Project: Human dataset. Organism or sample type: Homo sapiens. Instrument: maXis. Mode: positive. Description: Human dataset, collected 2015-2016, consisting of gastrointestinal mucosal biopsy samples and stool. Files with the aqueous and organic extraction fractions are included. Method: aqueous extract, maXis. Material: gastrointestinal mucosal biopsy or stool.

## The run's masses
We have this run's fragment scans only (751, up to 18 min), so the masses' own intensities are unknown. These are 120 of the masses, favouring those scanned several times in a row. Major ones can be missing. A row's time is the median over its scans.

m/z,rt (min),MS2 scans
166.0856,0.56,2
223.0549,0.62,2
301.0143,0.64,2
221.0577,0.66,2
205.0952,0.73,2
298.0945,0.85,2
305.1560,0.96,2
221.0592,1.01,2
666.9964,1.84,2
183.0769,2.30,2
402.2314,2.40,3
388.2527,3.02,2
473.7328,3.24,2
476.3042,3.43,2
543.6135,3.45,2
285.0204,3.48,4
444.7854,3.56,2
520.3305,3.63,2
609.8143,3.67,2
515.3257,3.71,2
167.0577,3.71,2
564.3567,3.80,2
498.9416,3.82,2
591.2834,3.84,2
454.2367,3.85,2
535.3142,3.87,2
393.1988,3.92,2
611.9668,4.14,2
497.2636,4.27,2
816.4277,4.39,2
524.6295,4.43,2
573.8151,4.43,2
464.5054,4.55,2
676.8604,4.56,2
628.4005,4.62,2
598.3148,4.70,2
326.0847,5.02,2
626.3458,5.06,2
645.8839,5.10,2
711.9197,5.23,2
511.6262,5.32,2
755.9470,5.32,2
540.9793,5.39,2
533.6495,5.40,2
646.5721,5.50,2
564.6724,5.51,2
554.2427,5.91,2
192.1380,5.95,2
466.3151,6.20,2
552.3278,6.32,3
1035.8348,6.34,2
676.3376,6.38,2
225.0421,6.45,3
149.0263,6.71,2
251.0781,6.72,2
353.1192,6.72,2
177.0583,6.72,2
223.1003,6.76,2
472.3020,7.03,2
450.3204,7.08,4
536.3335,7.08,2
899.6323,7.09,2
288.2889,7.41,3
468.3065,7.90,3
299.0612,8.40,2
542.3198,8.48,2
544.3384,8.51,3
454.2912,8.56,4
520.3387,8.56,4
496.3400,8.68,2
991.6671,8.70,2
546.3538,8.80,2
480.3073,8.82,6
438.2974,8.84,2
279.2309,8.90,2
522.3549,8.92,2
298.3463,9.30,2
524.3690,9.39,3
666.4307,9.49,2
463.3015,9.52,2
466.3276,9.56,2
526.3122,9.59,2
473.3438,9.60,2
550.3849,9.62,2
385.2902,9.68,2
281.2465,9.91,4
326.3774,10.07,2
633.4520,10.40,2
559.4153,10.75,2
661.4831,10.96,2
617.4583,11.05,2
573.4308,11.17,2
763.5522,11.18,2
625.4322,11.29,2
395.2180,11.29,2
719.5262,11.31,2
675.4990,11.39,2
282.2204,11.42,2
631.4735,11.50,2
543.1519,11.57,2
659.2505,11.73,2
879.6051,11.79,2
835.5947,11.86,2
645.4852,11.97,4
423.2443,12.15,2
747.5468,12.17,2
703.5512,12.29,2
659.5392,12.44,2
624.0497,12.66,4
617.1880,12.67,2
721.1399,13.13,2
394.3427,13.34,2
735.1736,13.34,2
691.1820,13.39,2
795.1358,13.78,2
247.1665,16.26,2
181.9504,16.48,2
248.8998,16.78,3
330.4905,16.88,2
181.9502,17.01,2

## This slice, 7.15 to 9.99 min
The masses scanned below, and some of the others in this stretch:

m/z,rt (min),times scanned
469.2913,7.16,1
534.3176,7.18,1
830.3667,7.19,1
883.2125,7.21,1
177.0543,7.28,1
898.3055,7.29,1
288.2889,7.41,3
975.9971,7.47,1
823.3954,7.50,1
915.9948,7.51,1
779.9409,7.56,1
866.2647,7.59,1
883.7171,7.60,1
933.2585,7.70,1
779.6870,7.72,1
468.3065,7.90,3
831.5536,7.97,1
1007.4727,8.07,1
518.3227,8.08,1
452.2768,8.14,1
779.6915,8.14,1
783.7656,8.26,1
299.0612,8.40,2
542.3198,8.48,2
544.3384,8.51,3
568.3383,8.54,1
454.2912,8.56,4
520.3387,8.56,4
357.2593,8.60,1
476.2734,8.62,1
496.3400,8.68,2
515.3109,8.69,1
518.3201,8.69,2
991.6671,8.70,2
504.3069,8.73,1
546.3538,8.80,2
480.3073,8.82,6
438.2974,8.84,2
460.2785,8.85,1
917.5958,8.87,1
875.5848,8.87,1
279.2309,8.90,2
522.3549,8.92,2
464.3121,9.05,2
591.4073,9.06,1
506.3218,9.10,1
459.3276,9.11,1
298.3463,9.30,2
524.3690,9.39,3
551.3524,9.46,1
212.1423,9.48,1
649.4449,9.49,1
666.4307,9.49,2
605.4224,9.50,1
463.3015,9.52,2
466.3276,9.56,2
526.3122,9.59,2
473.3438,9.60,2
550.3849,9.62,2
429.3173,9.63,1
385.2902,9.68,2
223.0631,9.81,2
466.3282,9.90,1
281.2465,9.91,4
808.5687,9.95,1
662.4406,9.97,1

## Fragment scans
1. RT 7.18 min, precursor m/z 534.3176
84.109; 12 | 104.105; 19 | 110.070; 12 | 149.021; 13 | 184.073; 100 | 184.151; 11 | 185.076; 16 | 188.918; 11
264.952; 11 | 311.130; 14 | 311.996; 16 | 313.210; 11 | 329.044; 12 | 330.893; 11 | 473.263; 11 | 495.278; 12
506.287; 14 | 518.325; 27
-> Best ion formula, uncertain: C26H49NO8P+.

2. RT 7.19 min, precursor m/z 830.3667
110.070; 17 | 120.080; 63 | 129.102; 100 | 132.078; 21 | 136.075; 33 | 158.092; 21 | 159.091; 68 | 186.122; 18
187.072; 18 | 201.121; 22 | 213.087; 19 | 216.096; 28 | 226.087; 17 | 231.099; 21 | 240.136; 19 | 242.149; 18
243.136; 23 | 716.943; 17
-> No formula scored well. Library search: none.

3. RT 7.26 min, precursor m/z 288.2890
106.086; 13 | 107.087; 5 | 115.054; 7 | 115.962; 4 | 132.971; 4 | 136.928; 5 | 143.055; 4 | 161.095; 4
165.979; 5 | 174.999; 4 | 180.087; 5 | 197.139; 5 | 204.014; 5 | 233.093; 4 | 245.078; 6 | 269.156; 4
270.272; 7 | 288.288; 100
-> Best ion formula, uncertain: C17H38NO2+.

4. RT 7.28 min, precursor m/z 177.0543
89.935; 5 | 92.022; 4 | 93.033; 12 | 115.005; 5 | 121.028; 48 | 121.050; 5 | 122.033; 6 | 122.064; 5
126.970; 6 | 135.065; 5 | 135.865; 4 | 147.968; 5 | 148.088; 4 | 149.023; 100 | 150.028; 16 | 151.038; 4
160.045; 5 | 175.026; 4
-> [M+H-H2O]+ of C10H10O4; best candidate, uncertain: Monoethyl phthalate, CCOC(=O)c1ccccc1C(=O)O. A better scan would help confirm this. Estimated probability 0.56.
Structure candidates for C10H10O4 [M+H-H2O]+, most likely first: Monoethyl phthalate, CCOC(=O)c1ccccc1C(=O)O (0.56); other (0.44)
Peak formulas, by exact mass: 151.038: C8H7O3+ (C2H2 lost); 149.023: C8H5O3+ (C2H4 lost); 121.028: C7H5O2+ (C3H4O lost); 93.033: C6H5O+ (C4H4O2 lost)

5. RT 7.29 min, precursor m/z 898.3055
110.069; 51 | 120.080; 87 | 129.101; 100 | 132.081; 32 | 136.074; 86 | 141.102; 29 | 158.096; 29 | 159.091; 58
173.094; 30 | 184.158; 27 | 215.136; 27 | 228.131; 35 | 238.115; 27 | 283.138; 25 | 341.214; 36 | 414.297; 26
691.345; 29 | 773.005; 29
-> Small ions: 158.096 C11H12N+, 132.081 C9H10N+, 120.080 C8H10N+. Possible markers: 120.080 (phenylalanine immonium). No formula scored well. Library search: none.

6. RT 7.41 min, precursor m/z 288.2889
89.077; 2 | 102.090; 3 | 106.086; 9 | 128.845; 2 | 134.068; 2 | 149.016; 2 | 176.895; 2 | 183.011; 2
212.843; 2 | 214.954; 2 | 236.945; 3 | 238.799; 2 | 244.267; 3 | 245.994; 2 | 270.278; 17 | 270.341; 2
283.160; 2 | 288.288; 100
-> The ion is C17H38NO2+.

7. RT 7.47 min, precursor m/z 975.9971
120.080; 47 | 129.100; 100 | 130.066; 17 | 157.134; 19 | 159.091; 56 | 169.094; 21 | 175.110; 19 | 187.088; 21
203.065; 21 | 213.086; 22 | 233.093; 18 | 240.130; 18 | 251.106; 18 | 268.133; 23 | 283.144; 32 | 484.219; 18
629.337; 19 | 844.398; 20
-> Small ions: 157.134 C8H17N2O+, 120.080 C8H10N+. Possible markers: 120.080 (phenylalanine immonium). No formula scored well. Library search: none.

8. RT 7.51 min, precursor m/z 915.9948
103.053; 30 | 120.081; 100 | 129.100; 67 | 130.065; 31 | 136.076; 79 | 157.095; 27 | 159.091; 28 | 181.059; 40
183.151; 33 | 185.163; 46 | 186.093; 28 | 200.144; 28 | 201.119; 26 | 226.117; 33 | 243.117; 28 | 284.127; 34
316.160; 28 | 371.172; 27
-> Small ions: 136.076 C8H10NO+, 130.065 C9H8N+, 120.081 C8H10N+. Possible markers: 136.076 (tyrosine immonium), 130.065 (indole methylene), 120.081 (phenylalanine immonium). No formula scored well. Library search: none.

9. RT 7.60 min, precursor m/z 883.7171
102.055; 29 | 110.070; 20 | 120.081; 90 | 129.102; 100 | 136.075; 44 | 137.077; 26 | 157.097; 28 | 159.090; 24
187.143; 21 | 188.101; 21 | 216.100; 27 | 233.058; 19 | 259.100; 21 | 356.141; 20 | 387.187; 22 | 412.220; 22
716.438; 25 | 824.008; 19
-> Small ions: 120.081 C8H10N+, 102.055 C4H8NO2+. Possible markers: 120.081 (phenylalanine immonium). No formula scored well. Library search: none.

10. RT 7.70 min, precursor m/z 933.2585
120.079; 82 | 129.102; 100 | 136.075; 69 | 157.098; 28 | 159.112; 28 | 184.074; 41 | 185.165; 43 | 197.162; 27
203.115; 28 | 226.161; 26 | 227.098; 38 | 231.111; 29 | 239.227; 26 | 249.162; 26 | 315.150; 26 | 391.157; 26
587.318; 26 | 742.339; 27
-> No formula scored well. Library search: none.

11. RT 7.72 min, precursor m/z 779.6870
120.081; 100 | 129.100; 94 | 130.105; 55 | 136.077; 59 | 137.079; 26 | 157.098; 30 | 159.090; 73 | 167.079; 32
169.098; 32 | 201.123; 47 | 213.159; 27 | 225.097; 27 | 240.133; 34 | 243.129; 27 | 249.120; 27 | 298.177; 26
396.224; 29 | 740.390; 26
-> Small ions: 120.081 C8H10N+. Possible markers: 120.081 (phenylalanine immonium). No formula scored well. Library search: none.

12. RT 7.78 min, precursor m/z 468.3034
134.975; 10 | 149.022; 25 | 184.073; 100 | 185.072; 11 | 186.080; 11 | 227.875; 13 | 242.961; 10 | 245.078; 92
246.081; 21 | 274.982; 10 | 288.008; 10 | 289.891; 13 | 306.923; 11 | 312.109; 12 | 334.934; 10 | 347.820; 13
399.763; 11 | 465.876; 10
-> The ion is C22H47NO7P+. Estimated probability 0.94. Class: Glycerophospholipids. A better scan would help confirm this.
Peak formulas, by exact mass: 184.073: C5H15NO4P+; 149.022: C8H5O3+

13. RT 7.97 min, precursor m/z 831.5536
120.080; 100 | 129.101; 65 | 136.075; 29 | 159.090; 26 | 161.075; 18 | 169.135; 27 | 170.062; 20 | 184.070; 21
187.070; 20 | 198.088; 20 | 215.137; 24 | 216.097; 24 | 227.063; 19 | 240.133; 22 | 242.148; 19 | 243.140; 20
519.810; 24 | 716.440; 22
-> Small ions: 120.080 C8H10N+. Possible markers: 120.080 (phenylalanine immonium). No formula scored well. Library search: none.

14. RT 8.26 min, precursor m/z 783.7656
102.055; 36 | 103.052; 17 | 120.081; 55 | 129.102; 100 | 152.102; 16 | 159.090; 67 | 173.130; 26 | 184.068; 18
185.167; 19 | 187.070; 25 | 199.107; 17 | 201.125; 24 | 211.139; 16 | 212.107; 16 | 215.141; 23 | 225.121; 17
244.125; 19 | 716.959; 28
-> Small ions: 120.081 C8H10N+, 102.055 C4H8NO2+. Possible markers: 120.081 (phenylalanine immonium). No formula scored well. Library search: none.

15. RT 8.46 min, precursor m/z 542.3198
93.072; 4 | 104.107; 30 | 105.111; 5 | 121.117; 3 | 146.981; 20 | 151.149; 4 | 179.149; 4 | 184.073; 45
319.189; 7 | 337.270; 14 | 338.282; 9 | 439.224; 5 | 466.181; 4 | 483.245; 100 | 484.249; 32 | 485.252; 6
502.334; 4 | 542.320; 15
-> Ion C26H50NNaO7P+, likely [M+Na]+ of C26H50NO7P; structure open. Estimated probability 0.94.
Peak formulas, by exact mass: 542.320: C26H50NNaO7P+ precursor; 483.245: C23H41NaO7P+ (C3H9N lost); 146.981: C2H5NaO4P+; 104.107: C5H14NO+

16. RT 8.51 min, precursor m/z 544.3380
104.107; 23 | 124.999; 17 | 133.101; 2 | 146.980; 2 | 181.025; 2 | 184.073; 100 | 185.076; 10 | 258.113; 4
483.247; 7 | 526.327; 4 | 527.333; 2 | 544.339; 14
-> Probably LPC 20:4, C28H50NO7P, as [M+H]+. Estimated probability 0.87.
Peak formulas, by exact mass: 544.339: C28H51NO7P+ precursor; 526.327: C28H49NO6P+ (H2O lost); 258.113: C15H16NO3+; 184.073: C5H15NO4P+; 124.999: C2H6O4P+; 104.107: C5H14NO+

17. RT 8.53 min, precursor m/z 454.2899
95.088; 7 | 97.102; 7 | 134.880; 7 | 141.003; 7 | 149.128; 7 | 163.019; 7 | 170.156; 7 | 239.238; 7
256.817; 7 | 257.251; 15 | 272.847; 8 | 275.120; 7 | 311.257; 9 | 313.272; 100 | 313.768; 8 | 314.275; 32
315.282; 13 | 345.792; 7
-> [M+H]+ of LPE 16:0, C21H44NO7P (rule-based lipid annotation). Branching and the place of the chain on the backbone are not determined.
Peak formulas, by exact mass: 313.272: C19H37O3+ (C2H8NO4P lost); 311.257: C19H35O3+; 239.238: C16H31O+; 97.102: C7H13+

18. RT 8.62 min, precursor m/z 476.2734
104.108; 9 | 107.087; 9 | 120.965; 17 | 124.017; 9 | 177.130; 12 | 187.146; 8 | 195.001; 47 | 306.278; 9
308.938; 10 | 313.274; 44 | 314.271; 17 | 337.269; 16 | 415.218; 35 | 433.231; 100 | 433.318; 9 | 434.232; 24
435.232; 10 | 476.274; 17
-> Comes out with scan 17, and the two masses fit one molecule, C21H44NO7P, as [M+H]+ there and [M+Na]+ here. Probably LPE 16:0, C21H44NO7P, as [M+Na]+. Estimated probability 0.76.
Peak formulas, by exact mass: 476.274: C21H44NNaO7P+ precursor; 433.231: C19H39NaO7P+ (C2H5N lost); 415.218: C19H37NaO6P+ (C2H7NO lost); 337.269: C19H38NaO3+ (C2H6NO4P lost); 314.271: C18H36NO3+ (C3H8NaO4P lost); 313.274: C19H37O3+ (C2H7NNaO4P lost); 195.001: C3H9NaO6P+

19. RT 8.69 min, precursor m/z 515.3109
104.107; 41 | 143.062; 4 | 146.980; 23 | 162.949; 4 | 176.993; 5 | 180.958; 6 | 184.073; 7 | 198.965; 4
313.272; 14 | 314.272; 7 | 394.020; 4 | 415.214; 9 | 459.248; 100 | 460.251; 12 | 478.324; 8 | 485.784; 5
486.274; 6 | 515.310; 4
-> Losses from the precursor: C4H8 to 459.248. Small ions: 104.107 C5H14NO+. Possible markers: 104.107 (choline). No formula scored well. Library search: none.

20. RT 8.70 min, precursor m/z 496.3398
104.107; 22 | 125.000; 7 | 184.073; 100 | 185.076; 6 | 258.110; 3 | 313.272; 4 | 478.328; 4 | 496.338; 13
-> [M+H]+ of LPC 16:0, C24H50NO7P (rule-based lipid annotation).
Peak formulas, by exact mass: 496.338: C24H51NO7P+ precursor; 478.328: C24H49NO6P+ (H2O lost); 313.272: C19H37O3+ (C5H14NO4P lost); 125.000: C2H6O4P+; 104.107: C5H14NO+

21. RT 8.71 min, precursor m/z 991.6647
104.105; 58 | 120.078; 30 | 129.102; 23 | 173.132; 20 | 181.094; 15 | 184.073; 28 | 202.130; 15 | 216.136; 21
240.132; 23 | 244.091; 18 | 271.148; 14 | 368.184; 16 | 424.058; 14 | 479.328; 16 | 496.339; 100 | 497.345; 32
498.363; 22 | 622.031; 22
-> Appears at about the same time as scan 20, and the two masses fit one molecule, C24H50NO7P, as [M+H]+ there and [2M+H]+ here. That would make the ion C48H101N2O14P2+.
Peak formulas, by exact mass: 216.136: C14H18NO+; 184.073: C5H15NO4P+; 173.132: C13H17+

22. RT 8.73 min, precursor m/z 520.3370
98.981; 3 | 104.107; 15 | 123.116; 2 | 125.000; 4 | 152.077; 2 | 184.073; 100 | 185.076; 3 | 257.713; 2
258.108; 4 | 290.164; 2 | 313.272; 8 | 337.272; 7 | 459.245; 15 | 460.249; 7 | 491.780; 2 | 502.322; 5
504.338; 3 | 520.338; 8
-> This mass peaks at the same time as that of scan 15, and together they fit one molecule, C26H50NO7P, as [M+Na]+ there and [M+H]+ here. [M+H]+ of LPC 18:2, C26H50NO7P (rule-based lipid annotation).
Peak formulas, by exact mass: 520.338: C26H51NO7P+ precursor; 337.272: C21H37O3+ (C5H14NO4P lost); 313.272: C19H37O3+; 258.108: C8H21NO6P+; 184.073: C5H15NO4P+; 104.107: C5H14NO+

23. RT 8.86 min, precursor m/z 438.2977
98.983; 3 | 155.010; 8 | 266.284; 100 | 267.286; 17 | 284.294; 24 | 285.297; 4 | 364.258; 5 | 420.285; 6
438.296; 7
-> [M+H]+ of LPE O-16:1, C21H44NO6P; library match, given at the level the spectrum supports.
Peak formulas, by exact mass: 438.296: C21H45NO6P+ precursor; 420.285: C21H43NO5P+ (H2O lost); 364.258: C18H39NO4P+ (C3H6O2 lost); 284.294: C18H38NO+ (C3H7O5P lost); 266.284: C18H36N+ (C3H9O6P lost); 155.010: C3H8O5P+; 98.983: H4O4P+

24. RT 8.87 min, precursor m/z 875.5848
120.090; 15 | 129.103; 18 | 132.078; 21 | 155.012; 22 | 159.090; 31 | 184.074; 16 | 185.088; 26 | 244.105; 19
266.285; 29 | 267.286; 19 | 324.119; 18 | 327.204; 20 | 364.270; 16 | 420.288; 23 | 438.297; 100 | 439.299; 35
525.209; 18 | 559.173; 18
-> Appears at about the same time as scan 23, and together they fit one molecule, C21H44NO6P, as [M+H]+ there and [2M+H]+ here. A weak lead: LPE O-16:1, C21H44NO6P, [2M+H]+. This ion alone may not settle the call. Estimated probability 0.57.
Peak formulas, by exact mass: 266.285: C18H36N+; 159.090: C10H11N2+

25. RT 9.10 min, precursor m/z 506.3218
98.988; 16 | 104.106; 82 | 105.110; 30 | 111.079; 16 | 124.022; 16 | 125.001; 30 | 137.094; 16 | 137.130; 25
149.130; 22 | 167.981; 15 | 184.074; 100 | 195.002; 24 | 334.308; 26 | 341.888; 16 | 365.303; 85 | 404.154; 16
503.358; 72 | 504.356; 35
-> Best ion formula, uncertain: C25H49NO7P+.

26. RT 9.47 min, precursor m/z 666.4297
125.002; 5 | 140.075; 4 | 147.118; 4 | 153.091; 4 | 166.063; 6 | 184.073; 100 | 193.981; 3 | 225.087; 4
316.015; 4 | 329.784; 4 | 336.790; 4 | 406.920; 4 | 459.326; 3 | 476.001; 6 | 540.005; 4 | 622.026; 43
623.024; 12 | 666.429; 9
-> A weak lead: PC 25:1;O2, C33H64NO10P, [M+H]+. A better scan would help confirm this. Estimated probability 0.70.
Peak formulas, by exact mass: 666.429: C33H65NO10P+ precursor; 184.073: C5H15NO4P+; 166.063: C5H13NO3P+

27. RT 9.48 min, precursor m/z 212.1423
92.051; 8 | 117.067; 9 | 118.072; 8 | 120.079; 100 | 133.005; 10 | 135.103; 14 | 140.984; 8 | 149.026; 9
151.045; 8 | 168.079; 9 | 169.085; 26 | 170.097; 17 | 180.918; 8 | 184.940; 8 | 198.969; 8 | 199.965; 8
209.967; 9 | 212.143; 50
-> Ion C15H18N+, likely [M+H]+ of C15H17N; structure open. Estimated probability 0.89.
Structure candidates for C15H17N [M+H]+, most likely first: N-phenyl-4-propan-2-ylaniline, CC(C)c1ccc(Nc2ccccc2)cc1 (0.23); other (0.77)
Peak formulas, by exact mass: 212.143: C15H18N+ precursor; 120.079: C8H10N+ (C7H8 lost)

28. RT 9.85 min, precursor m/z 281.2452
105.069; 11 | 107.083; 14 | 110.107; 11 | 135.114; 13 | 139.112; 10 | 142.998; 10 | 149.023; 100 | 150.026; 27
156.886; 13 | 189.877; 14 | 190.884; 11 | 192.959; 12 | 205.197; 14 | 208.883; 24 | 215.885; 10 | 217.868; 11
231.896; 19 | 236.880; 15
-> Best ion formula, uncertain: C18H33O2+. A better scan would help confirm this. Much of the strong signal is not assigned to this ion.

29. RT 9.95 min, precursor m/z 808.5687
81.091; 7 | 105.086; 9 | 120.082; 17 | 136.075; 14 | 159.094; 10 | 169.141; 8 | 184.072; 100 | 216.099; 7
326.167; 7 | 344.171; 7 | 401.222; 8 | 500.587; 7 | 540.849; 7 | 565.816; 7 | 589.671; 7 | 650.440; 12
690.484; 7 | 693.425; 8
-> Best ion formula, uncertain: C42H83NO11P+. Estimated probability 0.62.
Structure candidates for C42H82NO11P [M+H]+, most likely first: CCCCCCCCCCCCCCCC(=O)OCC(COP(=O)([O-])OCC[N+](C)(C)C)OC(=O)CCCCCCCC1OOC(CCCCCCCC)O1 (0.48); other (0.52)
Peak formulas, by exact mass: 344.171: C16H26NO7+; 216.099: C6H19NO5P+; 184.072: C5H15NO4P+; 136.075: C8H10NO+; 120.082: C8H10N+

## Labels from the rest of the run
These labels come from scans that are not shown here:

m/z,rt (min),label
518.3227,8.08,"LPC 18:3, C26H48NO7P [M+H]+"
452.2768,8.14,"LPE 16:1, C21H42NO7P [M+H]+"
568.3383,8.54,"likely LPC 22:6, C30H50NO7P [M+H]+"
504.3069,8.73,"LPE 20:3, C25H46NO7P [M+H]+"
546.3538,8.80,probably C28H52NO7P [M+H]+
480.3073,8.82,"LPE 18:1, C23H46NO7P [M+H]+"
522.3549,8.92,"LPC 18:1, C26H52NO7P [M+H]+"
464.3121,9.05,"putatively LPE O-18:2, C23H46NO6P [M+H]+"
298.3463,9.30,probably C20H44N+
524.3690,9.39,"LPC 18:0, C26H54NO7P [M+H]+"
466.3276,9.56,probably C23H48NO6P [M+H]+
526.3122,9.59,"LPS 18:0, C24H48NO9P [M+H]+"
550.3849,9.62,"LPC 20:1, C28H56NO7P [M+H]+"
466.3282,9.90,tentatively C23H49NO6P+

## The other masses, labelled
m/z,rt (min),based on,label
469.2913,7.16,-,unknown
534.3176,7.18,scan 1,tentatively C26H49NO8P+
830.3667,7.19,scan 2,unknown
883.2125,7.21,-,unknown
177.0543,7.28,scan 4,"tentatively Monoethyl phthalate, C10H10O4 [M+H-H2O]+, usually a lab contaminant"
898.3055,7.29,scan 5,unknown
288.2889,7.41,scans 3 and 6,tentatively C17H38NO2+
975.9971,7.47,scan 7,unknown
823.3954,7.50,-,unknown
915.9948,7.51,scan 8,unknown
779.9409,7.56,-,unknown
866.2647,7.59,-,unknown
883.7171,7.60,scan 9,unknown
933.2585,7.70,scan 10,unknown
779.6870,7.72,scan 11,unknown
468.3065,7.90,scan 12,probably C22H47NO7P+
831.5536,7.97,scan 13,unknown
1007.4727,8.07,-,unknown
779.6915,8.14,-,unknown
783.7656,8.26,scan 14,unknown
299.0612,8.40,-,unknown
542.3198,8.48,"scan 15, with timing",probably [M+Na]+ of the molecule that gives 520.3387 (LPC 18:2)
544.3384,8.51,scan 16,"likely LPC 20:4, C28H50NO7P [M+H]+"
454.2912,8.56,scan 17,"LPE 16:0, C21H44NO7P [M+H]+"
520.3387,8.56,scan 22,"LPC 18:2, C26H50NO7P [M+H]+"
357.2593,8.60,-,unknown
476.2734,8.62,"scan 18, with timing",probably [M+Na]+ of the molecule that gives 454.2912 (LPE 16:0)
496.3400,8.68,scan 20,"LPC 16:0, C24H50NO7P [M+H]+"
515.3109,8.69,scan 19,unknown
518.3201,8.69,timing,probably [M+Na]+ of the molecule that gives 496.3400 (LPC 16:0)
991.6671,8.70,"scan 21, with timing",probably [2M+H]+ of the molecule that gives 496.3400 (LPC 16:0)
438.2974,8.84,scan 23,"putatively LPE O-16:1, C21H44NO6P [M+H]+"
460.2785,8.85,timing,probably [M+Na]+ of the molecule that gives 438.2974 (putatively LPE O-16:1)
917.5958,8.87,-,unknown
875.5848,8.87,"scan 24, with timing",probably [2M+H]+ of the molecule that gives 438.2974 (putatively LPE O-16:1)
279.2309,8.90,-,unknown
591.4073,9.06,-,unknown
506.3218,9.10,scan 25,tentatively C25H49NO7P+
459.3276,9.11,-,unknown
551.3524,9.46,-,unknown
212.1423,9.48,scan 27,probably C15H17N [M+H]+
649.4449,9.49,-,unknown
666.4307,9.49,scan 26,"tentatively PC 25:1;O2, C33H64NO10P [M+H]+"
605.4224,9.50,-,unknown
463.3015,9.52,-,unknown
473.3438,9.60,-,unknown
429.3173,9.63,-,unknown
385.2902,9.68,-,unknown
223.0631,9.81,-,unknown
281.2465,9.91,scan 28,tentatively C18H33O2+ (the spectrum may be mixed)
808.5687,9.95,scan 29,tentatively C42H83NO11P+
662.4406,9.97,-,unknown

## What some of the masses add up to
- At 8.56 min, 2 masses probably come from one molecule, LPE 16:0 (C21H44NO7P): 454.2912 [M+H]+ and 476.2734 [M+Na]+.
- At 8.56 min, 2 masses probably come from one molecule, LPC 18:2 (C26H50NO7P): 520.3387 [M+H]+ and 542.3198 [M+Na]+.
- At 8.68 min, 3 masses probably come from one molecule, LPC 16:0 (C24H50NO7P): 496.3400 [M+H]+, 518.3201 [M+Na]+ and 991.6671 [2M+H]+.
- At 8.84 min, 3 masses probably come from one molecule, putatively LPE O-16:1 (C21H44NO6P): 438.2974 [M+H]+, 460.2785 [M+Na]+ and 875.5848 [2M+H]+.